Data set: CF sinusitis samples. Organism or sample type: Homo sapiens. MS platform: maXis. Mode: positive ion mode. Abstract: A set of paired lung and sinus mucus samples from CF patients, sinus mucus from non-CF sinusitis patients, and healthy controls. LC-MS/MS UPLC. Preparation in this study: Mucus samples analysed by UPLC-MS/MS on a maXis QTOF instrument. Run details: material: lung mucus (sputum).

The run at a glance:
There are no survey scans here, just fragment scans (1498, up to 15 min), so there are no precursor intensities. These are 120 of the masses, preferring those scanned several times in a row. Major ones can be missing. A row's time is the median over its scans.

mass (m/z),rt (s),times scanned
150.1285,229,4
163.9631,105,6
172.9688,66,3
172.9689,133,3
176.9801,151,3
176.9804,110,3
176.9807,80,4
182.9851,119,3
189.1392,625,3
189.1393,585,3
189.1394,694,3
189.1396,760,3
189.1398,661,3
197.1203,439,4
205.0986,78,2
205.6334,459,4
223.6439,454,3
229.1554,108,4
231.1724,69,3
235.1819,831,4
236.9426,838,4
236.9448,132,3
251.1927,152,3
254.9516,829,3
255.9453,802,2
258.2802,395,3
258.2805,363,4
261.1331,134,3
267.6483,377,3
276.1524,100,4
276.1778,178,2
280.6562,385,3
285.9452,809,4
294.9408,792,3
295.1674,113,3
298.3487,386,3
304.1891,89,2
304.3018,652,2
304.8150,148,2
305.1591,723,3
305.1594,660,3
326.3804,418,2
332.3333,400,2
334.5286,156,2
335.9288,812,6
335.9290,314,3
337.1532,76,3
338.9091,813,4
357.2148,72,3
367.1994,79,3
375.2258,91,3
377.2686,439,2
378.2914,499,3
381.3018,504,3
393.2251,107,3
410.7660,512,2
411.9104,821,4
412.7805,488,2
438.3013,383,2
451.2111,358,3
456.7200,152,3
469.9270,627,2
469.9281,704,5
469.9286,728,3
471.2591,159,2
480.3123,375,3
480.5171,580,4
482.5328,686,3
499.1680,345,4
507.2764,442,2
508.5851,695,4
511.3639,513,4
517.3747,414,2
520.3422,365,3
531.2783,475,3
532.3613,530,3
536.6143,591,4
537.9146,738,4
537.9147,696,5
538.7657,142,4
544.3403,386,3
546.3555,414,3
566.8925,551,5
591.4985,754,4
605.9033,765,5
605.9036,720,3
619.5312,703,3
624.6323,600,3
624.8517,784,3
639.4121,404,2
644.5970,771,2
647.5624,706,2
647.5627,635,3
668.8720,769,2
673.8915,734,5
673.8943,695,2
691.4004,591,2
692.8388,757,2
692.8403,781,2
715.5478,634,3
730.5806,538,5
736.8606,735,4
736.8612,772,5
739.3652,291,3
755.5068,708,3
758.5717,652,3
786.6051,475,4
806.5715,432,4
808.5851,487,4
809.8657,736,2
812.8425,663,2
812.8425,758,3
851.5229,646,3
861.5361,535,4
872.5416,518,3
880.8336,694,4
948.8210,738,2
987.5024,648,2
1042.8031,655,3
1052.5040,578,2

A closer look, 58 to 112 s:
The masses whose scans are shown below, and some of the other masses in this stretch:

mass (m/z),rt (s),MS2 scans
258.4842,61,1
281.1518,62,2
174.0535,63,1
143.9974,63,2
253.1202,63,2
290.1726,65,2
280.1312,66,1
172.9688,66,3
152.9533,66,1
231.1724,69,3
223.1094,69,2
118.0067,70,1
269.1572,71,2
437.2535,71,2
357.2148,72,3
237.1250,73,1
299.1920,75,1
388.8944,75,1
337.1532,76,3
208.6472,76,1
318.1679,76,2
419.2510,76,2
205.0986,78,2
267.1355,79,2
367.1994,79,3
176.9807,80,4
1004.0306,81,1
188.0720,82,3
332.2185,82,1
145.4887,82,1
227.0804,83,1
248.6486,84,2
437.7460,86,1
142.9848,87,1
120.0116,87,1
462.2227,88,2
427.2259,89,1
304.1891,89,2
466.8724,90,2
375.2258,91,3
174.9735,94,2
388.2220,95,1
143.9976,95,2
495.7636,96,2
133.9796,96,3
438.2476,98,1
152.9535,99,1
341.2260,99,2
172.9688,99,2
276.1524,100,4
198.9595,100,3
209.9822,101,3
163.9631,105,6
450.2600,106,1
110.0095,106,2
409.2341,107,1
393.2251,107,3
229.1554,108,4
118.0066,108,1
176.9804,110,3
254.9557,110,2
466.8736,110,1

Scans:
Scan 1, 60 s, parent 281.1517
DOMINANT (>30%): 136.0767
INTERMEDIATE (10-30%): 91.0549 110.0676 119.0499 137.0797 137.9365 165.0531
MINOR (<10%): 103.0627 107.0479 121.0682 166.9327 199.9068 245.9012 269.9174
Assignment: Likely formula C14H20N2O4 ([M+H]+, ion C14H21N2O4+). Class: Carboxylic acids and derivatives.
Peak assignments:
m/z 136.0767 C8H10NO+
m/z 119.0499 C8H7O+
m/z 91.0549 C7H7+

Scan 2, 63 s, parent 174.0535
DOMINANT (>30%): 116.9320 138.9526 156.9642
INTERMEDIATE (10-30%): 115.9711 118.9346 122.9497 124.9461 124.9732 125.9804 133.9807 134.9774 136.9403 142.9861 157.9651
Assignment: Best ion formula, uncertain: C8H9NNaO2+. This ion alone may not settle the call. Some main peaks are unassigned, so the spectrum may be mixed.

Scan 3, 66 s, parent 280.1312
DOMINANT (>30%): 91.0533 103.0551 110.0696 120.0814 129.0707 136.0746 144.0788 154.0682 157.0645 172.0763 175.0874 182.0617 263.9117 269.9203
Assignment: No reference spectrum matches. Formula candidates: C13H18N3O4+, score 0.13.

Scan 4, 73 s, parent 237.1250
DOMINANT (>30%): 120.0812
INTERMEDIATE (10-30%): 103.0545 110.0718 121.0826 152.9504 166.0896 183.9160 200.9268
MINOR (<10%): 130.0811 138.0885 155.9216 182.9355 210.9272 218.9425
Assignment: Composition C12H17N2O3+; not identified further.
Peak assignments:
m/z 120.0812 C8H10N+
m/z 103.0545 C8H7+
Chance of each structure for C12H16N2O3 [M+H]+:
beta-Ala-Phe, NCCC(=O)NC(Cc1ccccc1)C(=O)O, p=19%
Ala-phe, CC(N)C(=O)NC(Cc1ccccc1)C(=O)O, p=5%
none of these, p=76%

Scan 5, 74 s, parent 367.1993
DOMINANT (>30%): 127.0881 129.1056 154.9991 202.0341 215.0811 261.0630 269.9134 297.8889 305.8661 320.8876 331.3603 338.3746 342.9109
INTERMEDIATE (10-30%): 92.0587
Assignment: Best ion formula, uncertain: C17H27N4O5+. This spectrum alone may not be enough to confirm it. Some main peaks are unassigned, so the spectrum may be mixed.

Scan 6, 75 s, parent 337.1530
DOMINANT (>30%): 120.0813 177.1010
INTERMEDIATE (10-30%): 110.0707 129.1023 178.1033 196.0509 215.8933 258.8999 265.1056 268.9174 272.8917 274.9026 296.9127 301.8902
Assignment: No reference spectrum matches. No confident formula.

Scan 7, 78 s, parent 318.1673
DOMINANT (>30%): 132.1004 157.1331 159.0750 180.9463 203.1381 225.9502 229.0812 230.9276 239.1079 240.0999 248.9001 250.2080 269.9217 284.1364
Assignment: Best ion formula, uncertain: C13H24N3O6+. This spectrum alone may not be enough to confirm it. Some main peaks are unassigned, so the spectrum may be mixed.

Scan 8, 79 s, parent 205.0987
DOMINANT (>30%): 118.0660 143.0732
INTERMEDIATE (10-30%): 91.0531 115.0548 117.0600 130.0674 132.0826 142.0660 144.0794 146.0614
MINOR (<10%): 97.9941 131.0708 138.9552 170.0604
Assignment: Likely formula C11H12N2O2 ([M+H]+, ion C11H13N2O2+). This scan alone may not settle the call.
Peak assignments:
m/z 170.0604 C11H8NO+
m/z 146.0614 C9H8NO+
m/z 143.0732 C10H9N+•
m/z 142.0660 C10H8N+
m/z 118.0660 C8H8N+
m/z 115.0548 C9H7+

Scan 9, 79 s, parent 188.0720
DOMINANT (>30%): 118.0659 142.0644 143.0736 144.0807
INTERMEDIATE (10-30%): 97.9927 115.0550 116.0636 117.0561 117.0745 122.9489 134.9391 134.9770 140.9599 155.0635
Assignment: Composition C11H10NO2+; not identified further.

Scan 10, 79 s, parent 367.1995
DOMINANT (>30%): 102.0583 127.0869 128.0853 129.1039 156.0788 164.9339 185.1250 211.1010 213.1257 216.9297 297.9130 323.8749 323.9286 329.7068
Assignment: Best ion formula, uncertain: C17H27N4O5+. This spectrum alone may not be enough to confirm it. Some main peaks are unassigned, so the spectrum may be mixed.

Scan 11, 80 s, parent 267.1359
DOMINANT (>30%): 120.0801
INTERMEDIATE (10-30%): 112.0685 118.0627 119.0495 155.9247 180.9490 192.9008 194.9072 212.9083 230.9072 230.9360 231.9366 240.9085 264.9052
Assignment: Best ion formula, uncertain: C13H19N2O4+. This scan alone may not settle the call. Some main peaks are unassigned, so the spectrum may be mixed.

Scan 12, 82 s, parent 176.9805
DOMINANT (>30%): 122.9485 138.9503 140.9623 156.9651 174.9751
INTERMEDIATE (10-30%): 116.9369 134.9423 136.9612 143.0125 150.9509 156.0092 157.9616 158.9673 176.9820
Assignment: Likely inorganic or metal-containing ion.

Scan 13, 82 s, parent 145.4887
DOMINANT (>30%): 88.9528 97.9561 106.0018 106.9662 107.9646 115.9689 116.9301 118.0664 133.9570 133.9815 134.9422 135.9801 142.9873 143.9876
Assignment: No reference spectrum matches. No confident formula.

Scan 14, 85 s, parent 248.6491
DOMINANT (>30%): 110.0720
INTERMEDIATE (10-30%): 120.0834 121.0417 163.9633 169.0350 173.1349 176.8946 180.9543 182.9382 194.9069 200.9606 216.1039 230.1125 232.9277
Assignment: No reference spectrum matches. No confident formula.

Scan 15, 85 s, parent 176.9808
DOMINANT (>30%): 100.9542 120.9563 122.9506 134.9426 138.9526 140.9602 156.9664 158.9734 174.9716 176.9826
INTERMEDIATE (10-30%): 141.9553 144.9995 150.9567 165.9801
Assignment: Likely inorganic or metal-containing ion.

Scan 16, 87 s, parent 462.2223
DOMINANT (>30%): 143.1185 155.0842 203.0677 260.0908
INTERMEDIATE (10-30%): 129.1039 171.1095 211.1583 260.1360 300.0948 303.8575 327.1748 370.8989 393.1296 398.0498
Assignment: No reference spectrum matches. No confident formula.

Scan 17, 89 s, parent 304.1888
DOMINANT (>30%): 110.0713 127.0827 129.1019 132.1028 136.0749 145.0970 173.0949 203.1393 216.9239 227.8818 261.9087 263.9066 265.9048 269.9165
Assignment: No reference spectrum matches. No confident formula.

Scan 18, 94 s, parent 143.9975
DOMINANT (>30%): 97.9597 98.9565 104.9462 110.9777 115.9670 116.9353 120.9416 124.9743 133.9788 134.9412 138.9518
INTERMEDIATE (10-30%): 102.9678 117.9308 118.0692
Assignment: Likely inorganic or metal-containing ion.

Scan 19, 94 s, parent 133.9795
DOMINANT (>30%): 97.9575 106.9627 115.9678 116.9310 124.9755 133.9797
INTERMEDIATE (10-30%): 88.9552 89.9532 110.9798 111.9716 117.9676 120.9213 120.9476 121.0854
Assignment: Likely inorganic or metal-containing ion.

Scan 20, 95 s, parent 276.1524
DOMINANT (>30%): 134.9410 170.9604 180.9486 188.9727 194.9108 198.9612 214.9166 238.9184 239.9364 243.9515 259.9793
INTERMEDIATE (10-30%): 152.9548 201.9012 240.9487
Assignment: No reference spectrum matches. No confident formula.

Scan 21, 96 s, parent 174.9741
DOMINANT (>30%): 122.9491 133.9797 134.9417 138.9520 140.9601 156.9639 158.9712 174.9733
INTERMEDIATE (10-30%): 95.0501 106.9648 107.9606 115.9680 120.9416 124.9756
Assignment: Best ion formula, uncertain: C2H7O5S2+. Some main peaks are unassigned, so the spectrum may be mixed.

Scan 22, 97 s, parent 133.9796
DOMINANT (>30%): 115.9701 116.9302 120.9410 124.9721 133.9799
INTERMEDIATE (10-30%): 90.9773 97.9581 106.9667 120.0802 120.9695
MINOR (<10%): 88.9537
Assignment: Likely inorganic or metal-containing ion.

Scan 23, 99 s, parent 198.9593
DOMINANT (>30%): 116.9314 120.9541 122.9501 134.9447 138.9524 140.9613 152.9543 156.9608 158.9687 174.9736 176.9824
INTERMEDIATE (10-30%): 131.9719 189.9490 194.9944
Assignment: Likely inorganic or metal-containing ion.

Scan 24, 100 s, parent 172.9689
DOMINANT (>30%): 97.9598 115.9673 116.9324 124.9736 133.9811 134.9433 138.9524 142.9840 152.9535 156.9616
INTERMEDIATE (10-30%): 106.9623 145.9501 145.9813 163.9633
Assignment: Likely inorganic or metal-containing ion.

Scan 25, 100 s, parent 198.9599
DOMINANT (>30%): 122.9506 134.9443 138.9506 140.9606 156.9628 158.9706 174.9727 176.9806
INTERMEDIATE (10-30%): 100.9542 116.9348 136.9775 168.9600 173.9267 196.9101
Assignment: Likely inorganic or metal-containing ion.

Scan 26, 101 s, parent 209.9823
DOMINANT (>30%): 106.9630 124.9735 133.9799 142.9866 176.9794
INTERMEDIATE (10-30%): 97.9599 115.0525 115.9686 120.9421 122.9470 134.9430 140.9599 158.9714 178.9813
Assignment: Likely inorganic or metal-containing ion.

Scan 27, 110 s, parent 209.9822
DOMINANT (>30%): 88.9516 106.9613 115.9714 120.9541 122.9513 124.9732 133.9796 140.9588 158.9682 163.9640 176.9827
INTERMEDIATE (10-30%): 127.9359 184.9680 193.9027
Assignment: Likely inorganic or metal-containing ion.

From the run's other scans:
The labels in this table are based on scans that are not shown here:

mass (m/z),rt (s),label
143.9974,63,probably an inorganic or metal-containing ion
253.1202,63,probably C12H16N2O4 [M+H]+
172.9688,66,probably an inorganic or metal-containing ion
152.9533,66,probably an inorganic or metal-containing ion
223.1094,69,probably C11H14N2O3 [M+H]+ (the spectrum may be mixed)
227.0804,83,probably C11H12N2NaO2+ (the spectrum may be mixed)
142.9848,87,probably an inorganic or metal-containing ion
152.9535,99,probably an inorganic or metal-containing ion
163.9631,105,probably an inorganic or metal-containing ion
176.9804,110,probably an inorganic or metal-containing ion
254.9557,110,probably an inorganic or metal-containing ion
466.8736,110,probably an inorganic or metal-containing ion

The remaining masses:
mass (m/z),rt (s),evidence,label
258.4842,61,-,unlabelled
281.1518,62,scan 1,probably C14H20N2O4 [M+H]+
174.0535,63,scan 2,tentatively C8H9NNaO2+ (the spectrum may be mixed)
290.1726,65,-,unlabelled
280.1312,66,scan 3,unlabelled
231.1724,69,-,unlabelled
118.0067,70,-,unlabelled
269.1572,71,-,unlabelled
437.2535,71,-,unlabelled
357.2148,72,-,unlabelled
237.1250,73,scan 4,C12H17N2O3+
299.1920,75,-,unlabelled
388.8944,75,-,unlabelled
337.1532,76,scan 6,unlabelled
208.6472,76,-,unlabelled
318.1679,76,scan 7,tentatively C13H24N3O6+ (the spectrum may be mixed)
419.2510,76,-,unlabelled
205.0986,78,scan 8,probably C11H12N2O2 [M+H]+
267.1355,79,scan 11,tentatively C13H19N2O4+ (the spectrum may be mixed)
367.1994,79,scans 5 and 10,tentatively C17H27N4O5+ (the spectrum may be mixed)
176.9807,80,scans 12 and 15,probably an inorganic or metal-containing ion
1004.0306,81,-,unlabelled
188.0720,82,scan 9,probably C11H10NO2+
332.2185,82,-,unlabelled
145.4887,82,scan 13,unlabelled
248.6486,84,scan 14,unlabelled
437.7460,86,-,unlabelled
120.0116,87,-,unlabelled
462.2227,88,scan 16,unlabelled
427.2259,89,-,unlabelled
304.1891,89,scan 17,unlabelled
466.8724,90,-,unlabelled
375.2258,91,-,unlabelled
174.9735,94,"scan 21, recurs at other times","tentatively C2H7O5S2+ (the spectrum may be mixed) (perhaps background, or a peak's tail)"
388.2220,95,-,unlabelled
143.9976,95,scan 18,probably an inorganic or metal-containing ion
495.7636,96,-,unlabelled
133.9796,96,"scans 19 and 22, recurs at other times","probably an inorganic or metal-containing ion (perhaps background, or a peak's tail)"
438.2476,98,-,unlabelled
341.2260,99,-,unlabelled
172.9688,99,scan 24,probably an inorganic or metal-containing ion
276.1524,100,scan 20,unlabelled
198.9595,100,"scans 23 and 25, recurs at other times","probably an inorganic or metal-containing ion (perhaps background, or a peak's tail)"
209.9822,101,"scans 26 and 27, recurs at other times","probably an inorganic or metal-containing ion (perhaps background, or a peak's tail)"
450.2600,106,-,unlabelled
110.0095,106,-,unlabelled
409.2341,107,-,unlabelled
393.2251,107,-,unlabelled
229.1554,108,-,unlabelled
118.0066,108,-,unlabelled